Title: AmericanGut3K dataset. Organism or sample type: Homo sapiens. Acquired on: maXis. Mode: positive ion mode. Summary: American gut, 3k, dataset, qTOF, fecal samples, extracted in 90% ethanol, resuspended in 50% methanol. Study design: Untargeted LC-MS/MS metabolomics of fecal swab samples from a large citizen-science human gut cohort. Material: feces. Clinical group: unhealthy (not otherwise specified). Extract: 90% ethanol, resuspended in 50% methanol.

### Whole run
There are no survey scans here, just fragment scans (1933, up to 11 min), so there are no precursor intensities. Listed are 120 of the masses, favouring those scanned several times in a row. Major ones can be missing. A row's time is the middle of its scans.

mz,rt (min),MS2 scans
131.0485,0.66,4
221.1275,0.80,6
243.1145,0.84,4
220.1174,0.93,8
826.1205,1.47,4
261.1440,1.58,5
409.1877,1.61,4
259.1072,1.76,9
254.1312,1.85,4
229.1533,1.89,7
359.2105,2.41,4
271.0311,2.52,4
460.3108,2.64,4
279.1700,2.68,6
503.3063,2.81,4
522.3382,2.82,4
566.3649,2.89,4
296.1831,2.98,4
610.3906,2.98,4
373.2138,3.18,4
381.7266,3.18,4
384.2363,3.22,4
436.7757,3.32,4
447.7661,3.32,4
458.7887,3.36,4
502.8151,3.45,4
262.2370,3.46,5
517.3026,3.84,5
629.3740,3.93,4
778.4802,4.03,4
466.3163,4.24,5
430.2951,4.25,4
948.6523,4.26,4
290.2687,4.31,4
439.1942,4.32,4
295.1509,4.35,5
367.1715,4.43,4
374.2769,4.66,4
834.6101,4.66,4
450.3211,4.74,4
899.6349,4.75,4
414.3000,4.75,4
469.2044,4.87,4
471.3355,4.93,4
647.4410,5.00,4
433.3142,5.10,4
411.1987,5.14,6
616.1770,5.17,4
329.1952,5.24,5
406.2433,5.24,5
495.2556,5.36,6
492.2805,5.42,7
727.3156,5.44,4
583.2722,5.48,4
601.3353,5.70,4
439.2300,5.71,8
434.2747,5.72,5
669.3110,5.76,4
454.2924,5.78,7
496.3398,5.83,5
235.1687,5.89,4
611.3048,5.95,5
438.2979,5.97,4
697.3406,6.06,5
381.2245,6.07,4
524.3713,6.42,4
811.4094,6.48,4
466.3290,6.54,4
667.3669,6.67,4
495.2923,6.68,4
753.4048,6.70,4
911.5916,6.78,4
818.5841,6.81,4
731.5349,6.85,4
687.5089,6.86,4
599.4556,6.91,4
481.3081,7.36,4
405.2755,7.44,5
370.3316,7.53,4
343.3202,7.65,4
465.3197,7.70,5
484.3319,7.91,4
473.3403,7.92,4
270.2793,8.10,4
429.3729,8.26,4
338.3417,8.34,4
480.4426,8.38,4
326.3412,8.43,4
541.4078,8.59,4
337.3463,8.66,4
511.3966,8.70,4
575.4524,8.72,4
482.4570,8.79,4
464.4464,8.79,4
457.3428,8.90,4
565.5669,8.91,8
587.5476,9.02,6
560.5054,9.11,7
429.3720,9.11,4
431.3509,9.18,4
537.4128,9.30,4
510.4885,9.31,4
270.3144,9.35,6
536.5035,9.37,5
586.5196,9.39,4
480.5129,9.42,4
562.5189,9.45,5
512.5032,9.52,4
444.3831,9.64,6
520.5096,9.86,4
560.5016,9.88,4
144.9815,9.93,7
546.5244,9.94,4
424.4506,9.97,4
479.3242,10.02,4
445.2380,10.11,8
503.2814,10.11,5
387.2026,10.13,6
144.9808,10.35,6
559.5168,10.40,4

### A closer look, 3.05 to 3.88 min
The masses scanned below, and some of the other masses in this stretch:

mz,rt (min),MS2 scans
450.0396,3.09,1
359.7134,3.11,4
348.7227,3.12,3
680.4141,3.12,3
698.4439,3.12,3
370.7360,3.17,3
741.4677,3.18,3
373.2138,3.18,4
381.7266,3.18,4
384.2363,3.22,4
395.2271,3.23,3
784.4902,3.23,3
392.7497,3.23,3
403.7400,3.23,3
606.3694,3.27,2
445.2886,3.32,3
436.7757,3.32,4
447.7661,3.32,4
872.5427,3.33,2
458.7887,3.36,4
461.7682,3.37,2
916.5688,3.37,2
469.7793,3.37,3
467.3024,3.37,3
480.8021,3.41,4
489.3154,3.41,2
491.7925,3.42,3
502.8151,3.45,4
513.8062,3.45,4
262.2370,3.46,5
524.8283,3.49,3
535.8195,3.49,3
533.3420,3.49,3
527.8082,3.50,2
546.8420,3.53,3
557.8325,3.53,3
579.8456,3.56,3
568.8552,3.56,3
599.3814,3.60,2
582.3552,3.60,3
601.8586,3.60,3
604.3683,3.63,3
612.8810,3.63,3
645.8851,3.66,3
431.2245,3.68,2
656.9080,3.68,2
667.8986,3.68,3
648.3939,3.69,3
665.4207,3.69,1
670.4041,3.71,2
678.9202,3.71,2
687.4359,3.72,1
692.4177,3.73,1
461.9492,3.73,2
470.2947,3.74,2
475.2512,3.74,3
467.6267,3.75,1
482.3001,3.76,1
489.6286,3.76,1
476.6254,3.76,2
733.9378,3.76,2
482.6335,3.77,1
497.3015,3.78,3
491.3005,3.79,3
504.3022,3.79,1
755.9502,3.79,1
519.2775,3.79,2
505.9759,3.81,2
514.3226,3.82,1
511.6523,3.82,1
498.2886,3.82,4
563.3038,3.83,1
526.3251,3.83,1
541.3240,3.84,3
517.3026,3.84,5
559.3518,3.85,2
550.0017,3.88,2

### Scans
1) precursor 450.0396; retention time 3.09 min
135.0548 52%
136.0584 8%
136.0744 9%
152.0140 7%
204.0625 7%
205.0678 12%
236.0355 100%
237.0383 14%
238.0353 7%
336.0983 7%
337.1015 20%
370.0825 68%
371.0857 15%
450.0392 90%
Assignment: Tentatively Cc1c(OCC(F)(F)F)ccnc1CSc1nc2ccc(OS(=O)(=O)O)cc2[nH]1 or a related isomer (C16H14F3N3O5S2, [M+H]+). Likely class: Benzimidazoles.
Assigned peaks: 135.0548 = C7H7N2O+; 136.0744 = C8H10NO+; 337.1015 = C16H14F3N3O2+•; 370.0825 = C16H15F3N3O2S+ loss of SO3; 450.0392 = precursor
Possible structures for C16H14F3N3O5S2 [M+H]+ (probability): 0.39 Cc1c(OCC(F)(F)F)ccnc1CSc1nc2ccc(OS(=O)(=O)O)cc2[nH]1; 0.29 Cc1c(OCC(F)(F)F)ccnc1CSc1nc2c(OS(=O)(=O)O)cccc2[nH]1; 0.32 none of these

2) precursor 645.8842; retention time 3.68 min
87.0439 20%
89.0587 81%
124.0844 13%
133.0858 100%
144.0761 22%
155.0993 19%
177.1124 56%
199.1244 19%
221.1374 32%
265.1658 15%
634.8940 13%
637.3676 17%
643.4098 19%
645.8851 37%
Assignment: Fragments with one fitting formula: 144.0761 C5H10N3O2+, 133.0858 C6H13O3+, 89.0587 C4H9O2+, 87.0439 C4H7O2+.

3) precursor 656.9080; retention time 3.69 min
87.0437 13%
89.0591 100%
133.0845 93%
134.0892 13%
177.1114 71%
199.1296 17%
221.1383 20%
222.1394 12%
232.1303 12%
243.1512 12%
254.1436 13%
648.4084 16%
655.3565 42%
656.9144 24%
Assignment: Fragments with one fitting formula: 89.0591 C4H9O2+, 87.0437 C4H7O2+.

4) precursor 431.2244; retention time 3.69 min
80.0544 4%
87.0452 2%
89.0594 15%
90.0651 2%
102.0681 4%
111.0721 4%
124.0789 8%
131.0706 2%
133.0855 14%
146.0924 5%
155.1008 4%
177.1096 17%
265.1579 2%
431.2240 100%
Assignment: Composition C19H36NaO9+; not identified further. This ion alone may not settle the call.

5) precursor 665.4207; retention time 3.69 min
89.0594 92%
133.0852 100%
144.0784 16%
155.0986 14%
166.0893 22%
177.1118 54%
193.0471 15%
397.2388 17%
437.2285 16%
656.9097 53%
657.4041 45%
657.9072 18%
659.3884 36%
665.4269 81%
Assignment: Fragments with one fitting formula: 89.0594 C4H9O2+.

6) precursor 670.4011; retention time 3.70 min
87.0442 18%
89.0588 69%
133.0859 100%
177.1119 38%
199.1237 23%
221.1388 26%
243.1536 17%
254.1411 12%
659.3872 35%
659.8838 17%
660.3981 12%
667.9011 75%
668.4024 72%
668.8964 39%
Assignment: Tentative composition C31H60NO14+. A better scan would help confirm this.

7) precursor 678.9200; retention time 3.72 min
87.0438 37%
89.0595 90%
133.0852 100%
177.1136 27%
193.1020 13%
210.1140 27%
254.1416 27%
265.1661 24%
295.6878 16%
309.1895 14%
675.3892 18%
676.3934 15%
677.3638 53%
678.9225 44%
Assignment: Fragments with one fitting formula: 89.0595 C4H9O2+, 87.0438 C4H7O2+.

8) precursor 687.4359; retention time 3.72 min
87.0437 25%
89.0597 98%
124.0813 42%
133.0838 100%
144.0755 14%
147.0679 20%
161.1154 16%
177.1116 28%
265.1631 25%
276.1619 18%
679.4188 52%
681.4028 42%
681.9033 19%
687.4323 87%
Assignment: Fragments with one fitting formula: 144.0755 C5H10N3O2+, 89.0597 C4H9O2+, 87.0437 C4H7O2+.

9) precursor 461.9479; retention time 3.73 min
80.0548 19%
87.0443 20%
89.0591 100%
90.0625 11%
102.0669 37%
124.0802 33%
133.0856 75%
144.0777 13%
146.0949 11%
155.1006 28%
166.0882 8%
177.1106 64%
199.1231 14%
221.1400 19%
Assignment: Fragments with one fitting formula: 89.0591 C4H9O2+, 87.0443 C4H7O2+.

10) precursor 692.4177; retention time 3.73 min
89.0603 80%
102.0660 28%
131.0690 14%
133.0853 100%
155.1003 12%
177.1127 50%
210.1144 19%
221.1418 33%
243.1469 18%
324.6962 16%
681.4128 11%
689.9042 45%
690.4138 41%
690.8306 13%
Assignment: Tentative composition C34H62NO13+. A better scan would help confirm this.

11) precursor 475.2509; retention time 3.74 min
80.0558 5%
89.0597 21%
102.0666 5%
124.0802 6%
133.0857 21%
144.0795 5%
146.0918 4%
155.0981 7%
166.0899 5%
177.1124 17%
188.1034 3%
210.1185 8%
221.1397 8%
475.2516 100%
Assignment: Ion C21H40NaO10+, likely [M+Na]+ of C21H40O10; structure open. This ion alone may not settle the call.
Assigned peaks: 89.0597 = C4H9O2+; 133.0857 = C6H13O3+; 475.2516 = precursor

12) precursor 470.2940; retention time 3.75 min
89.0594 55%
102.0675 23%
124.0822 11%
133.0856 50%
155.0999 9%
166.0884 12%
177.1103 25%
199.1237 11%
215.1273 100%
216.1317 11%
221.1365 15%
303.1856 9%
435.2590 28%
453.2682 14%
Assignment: Elutes with scan 11, and the two masses fit one molecule, C21H40O10, as [M+Na]+ there and [M+NH4]+ here. The ion is then C21H44NO10+.
Assigned peaks: 89.0594 = C4H9O2+; 133.0856 = C6H13O3+; 215.1273 = C11H19O4+; 221.1365 = C10H21O5+; 435.2590 = C21H39O9+ loss of H2O + NH3; 453.2682 = C21H41O10+ loss of NH3
Possible structures for C21H40O10 [M+NH4]+ (probability): 0.17 O=C(O)CCCCCCCC(=O)OCCOCCOCCOCCOCCOCCO (in silico); 0.83 none of these

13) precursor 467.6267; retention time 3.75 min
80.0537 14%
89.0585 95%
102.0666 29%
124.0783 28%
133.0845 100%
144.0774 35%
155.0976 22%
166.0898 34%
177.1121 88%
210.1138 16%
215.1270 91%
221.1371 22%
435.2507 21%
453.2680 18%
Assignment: Fragments with one fitting formula: 89.0585 C4H9O2+.

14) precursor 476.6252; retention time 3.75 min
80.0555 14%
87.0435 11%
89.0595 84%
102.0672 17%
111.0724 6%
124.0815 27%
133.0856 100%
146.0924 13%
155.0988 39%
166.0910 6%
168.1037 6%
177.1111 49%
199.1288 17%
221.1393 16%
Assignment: Fragments with one fitting formula: 133.0856 C6H13O3+, 89.0595 C4H9O2+, 87.0435 C4H7O2+.

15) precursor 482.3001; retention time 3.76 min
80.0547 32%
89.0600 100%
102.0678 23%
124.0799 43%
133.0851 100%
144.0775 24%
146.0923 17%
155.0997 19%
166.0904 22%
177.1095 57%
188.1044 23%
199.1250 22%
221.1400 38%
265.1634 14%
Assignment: Fragments with one fitting formula: 89.0600 C4H9O2+.

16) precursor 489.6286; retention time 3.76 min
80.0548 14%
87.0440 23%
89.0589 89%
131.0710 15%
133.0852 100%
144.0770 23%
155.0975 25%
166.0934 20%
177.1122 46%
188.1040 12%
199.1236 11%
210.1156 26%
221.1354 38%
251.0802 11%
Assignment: Fragments with one fitting formula: 89.0589 C4H9O2+, 87.0440 C4H7O2+.

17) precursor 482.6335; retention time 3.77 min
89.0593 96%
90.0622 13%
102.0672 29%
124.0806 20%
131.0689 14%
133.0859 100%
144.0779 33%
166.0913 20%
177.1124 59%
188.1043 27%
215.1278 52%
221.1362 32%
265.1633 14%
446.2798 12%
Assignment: Fragments with one fitting formula: 133.0859 C6H13O3+, 89.0593 C4H9O2+.

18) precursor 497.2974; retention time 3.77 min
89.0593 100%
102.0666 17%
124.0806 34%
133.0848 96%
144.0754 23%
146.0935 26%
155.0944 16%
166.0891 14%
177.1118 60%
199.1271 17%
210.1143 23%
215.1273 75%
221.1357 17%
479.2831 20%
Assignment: Fragments with one fitting formula: 144.0754 C5H10N3O2+, 89.0593 C4H9O2+.

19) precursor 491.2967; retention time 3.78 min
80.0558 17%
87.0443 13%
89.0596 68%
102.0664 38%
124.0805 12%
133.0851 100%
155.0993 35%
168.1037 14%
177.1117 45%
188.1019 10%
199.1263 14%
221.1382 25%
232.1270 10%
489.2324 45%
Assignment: Tentative composition C28H43O7+. A better scan would help confirm this.
Assigned peaks: 87.0443 = C4H7O2+

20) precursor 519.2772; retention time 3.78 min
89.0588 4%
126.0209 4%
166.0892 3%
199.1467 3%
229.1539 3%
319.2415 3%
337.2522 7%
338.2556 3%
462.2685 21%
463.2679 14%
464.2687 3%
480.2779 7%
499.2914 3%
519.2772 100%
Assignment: Tentative composition C25H43O11+. A better scan would help confirm this.

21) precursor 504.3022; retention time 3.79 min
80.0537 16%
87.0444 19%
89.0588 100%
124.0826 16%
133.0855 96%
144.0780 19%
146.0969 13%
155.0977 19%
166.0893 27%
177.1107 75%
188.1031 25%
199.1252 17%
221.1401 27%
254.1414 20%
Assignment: Composition C21H46NO12+; not identified further. A better scan would help confirm this.
Assigned peaks: 87.0444 = C4H7O2+; 89.0588 = C4H9O2+; 133.0855 = C6H13O3+; 146.0969 = C10H12N+; 221.1401 = C13H19NO2+•

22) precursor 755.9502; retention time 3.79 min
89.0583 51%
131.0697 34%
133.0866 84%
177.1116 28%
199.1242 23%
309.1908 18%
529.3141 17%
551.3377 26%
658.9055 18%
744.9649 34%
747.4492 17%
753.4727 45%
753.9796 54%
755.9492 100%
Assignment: Unknown.

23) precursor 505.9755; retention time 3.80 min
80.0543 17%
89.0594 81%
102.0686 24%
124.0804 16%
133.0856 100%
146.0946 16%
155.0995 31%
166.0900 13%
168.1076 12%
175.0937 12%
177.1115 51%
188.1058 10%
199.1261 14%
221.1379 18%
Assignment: Fragments with one fitting formula: 133.0856 C6H13O3+, 89.0594 C4H9O2+.

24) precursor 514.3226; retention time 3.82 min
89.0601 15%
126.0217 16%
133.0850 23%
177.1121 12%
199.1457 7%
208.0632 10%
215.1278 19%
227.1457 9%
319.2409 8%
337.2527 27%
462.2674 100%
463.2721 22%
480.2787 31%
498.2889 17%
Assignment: Tentative composition C23H48NO11+. A better scan would help confirm this.
Assigned peaks: 89.0601 = C4H9O2+; 133.0850 = C6H13O3+; 215.1278 = C11H19O4+; 462.2674 = C22H40NO9+; 480.2787 = C22H42NO10+; 498.2889 = C22H44NO11+ loss of CH4

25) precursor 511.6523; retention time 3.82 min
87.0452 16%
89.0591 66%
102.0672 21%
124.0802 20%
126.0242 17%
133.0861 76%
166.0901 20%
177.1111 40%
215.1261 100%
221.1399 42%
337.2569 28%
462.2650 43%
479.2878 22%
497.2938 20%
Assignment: Fragments with one fitting formula: 133.0861 C6H13O3+, 89.0591 C4H9O2+.

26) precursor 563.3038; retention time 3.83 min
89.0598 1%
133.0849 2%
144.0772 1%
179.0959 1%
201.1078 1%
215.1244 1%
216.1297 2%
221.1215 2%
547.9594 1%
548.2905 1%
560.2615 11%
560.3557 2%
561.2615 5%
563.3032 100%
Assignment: Tentative composition C27H47O12+. A better scan would help confirm this.

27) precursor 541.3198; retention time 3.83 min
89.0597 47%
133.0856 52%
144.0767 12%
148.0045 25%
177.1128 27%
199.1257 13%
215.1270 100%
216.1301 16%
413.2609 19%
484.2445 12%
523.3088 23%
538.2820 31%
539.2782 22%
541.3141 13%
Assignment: Ion C25H49O12+, likely [M+H]+ of C25H48O12; structure open. A better scan would help confirm this.
Assigned peaks: 89.0597 = C4H9O2+; 133.0856 = C6H13O3+; 215.1270 = C11H19O4+; 523.3088 = C25H47O11+ loss of H2O; 541.3141 = precursor
Possible structures for C25H48O12 [M+H]+ (probability): 0.15 O=C(O)CCCCCCCC(=O)OCCOCCOCCOCCOCCOCCOCCOCCO (in silico); 0.85 none of these

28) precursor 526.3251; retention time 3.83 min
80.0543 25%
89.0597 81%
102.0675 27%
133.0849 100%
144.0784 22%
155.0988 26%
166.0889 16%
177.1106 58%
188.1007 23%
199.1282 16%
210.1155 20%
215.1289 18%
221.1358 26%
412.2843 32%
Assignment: Fragments with one fitting formula: 89.0597 C4H9O2+.

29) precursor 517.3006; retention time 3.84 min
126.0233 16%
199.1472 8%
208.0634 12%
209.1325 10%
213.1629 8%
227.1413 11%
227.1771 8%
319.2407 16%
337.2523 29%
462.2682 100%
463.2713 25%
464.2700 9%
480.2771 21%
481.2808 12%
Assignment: Mass differences fit 2 H2O to 481.2808.

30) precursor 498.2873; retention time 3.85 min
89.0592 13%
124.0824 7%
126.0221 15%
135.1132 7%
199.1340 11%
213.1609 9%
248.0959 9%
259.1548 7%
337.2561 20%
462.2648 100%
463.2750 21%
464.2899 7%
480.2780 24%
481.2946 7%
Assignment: Tentatively Taurocholic acid, CC(CCC(=O)NCCS(=O)(=O)O)C1CCC2C3C(O)CC4CC(O)CCC4(C)C3CC(O)C12C or a related isomer (C26H45NO7S, [M+H-H2O]+).
Assigned peaks: 126.0221 = C2H8NO3S+; 199.1340 = C14H17N+•; 259.1548 = C13H23O5+; 462.2648 = C26H40NO4S+ loss of 2 H2O; 463.2750 = C26H41NO4S+•; 480.2780 = C26H42NO5S+ loss of H2O
Possible structures (probability): 0.12 Taurocholic acid, CC(CCC(=O)NCCS(=O)(=O)O)C1CCC2C3C(O)CC4CC(O)CCC4(C)C3CC(O)C12C as [M+H-H2O]+; 0.03 CC(CCC(=O)NCCS(=O)(=O)O)C1CCC2C3=CCC4CC(O)CCC4(C)C3CC(O)C21C as [M+H]+ (in silico); 0.85 none of these

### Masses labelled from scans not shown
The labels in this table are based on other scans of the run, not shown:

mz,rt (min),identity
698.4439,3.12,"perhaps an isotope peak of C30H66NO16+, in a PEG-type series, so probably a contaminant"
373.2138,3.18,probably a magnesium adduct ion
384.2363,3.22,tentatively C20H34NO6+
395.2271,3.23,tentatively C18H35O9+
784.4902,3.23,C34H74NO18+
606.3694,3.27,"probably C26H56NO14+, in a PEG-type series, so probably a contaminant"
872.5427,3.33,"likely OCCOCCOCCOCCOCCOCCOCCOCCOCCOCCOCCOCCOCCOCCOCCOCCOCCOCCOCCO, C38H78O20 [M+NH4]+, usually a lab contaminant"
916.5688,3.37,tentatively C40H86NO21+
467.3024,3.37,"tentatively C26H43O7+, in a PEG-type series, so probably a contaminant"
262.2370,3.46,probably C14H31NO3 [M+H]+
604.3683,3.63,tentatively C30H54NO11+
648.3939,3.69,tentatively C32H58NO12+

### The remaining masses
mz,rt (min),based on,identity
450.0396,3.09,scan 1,"tentatively Cc1c(OCC(F)(F)F)ccnc1CSc1nc2ccc(OS(=O)(=O)O)cc2[nH]1 or an isomer, C16H14F3N3O5S2 [M+H]+"
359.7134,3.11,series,"likely a PEG-type polymer or detergent, in a series with steps of C2H4O"
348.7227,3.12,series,"likely a PEG-type polymer or detergent, in a series with steps of C2H4O"
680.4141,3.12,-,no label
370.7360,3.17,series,"likely a PEG-type polymer or detergent, in a series with steps of C2H4O"
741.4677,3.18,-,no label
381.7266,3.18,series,"likely a PEG-type polymer or detergent, in a series with steps of C2H4O"
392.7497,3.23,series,"likely a PEG-type polymer or detergent, in a series with steps of C2H4O"
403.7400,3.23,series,"likely a PEG-type polymer or detergent, in a series with steps of C2H4O"
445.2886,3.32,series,"likely a PEG-type polymer or detergent, in a series with steps of C2H4O"
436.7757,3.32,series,"likely a PEG-type polymer or detergent, in a series with steps of C2H4O"
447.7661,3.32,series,"likely a PEG-type polymer or detergent, in a series with steps of C2H4O"
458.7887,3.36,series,"likely a PEG-type polymer or detergent, in a series with steps of C2H4O"
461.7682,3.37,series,"likely a PEG-type polymer or detergent, in a series with steps of C2H4O"
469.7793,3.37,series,"likely a PEG-type polymer or detergent, in a series with steps of C2H4O"
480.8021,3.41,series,"likely a PEG-type polymer or detergent, in a series with steps of C2H4O"
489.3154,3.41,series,"likely a PEG-type polymer or detergent, in a series with steps of C2H4O"
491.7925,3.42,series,"likely a PEG-type polymer or detergent, in a series with steps of C2H4O"
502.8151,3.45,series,"likely a PEG-type polymer or detergent, in a series with steps of C2H4O"
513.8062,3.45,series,"likely a PEG-type polymer or detergent, in a series with steps of C2H4O"
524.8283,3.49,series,"likely a PEG-type polymer or detergent, in a series with steps of C2H4O"
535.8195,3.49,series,"likely a PEG-type polymer or detergent, in a series with steps of C2H4O"
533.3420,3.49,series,"likely a PEG-type polymer or detergent, in a series with steps of C2H4O"
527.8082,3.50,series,"likely a PEG-type polymer or detergent, in a series with steps of C2H4O"
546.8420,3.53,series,"likely a PEG-type polymer or detergent, in a series with steps of C2H4O"
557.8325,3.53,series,"likely a PEG-type polymer or detergent, in a series with steps of C2H4O"
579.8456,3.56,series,"likely a PEG-type polymer or detergent, in a series with steps of C2H4O"
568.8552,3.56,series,"likely a PEG-type polymer or detergent, in a series with steps of C2H4O"
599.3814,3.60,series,"likely a PEG-type polymer or detergent, in a series with steps of C2H4O"
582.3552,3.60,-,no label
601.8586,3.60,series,"likely a PEG-type polymer or detergent, in a series with steps of C2H4O"
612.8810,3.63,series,"likely a PEG-type polymer or detergent, in a series with steps of C2H4O"
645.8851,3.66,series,"likely a PEG-type polymer or detergent, in a series with steps of C2H4O"
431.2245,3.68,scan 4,probably C19H36NaO9+
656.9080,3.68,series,"likely a PEG-type polymer or detergent, in a series with steps of C2H4O"
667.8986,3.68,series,"likely a PEG-type polymer or detergent, in a series with steps of C2H4O"
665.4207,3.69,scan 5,no label
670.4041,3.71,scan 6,tentatively C31H60NO14+
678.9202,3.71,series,"likely a PEG-type polymer or detergent, in a series with steps of C2H4O"
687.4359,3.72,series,"likely a PEG-type polymer or detergent, in a series with steps of C2H4O"
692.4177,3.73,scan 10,tentatively C34H62NO13+
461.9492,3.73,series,"likely a PEG-type polymer or detergent, in a series with steps of C2H4O"
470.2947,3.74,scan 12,probably C21H40O10 [M+NH4]+
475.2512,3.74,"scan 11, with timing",probably [M+Na]+ of the molecule that gives 470.2947 (C21H40O10)
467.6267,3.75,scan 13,no label
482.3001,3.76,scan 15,no label
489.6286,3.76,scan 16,no label
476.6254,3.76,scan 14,no label
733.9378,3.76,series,"likely a PEG-type polymer or detergent, in a series with steps of C2H4O"
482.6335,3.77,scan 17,no label
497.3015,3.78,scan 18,no label
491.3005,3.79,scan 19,tentatively C28H43O7+
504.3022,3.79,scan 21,probably C21H46NO12+
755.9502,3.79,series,"likely a PEG-type polymer or detergent, in a series with steps of C2H4O"
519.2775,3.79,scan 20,tentatively C25H43O11+
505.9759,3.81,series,"likely a PEG-type polymer or detergent, in a series with steps of C2H4O"
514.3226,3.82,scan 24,tentatively C23H48NO11+
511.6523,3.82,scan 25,no label
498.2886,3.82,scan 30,"tentatively Taurocholic acid or an isomer, C26H45NO7S [M+H-H2O]+"
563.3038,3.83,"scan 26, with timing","tentatively C27H47O12+, though it may just be [M+Na]+ of the molecule that gives 541.3240 (C25H48O12)"
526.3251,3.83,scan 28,no label
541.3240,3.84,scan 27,probably C25H48O12 [M+H]+
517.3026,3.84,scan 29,no label
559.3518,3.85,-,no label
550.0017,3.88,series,"likely a PEG-type polymer or detergent, in a series with steps of C2H4O"

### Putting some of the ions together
- At 3.74 min, 2 masses probably come from one molecule, C21H40O10: 470.2947 [M+NH4]+ and 475.2512 [M+Na]+.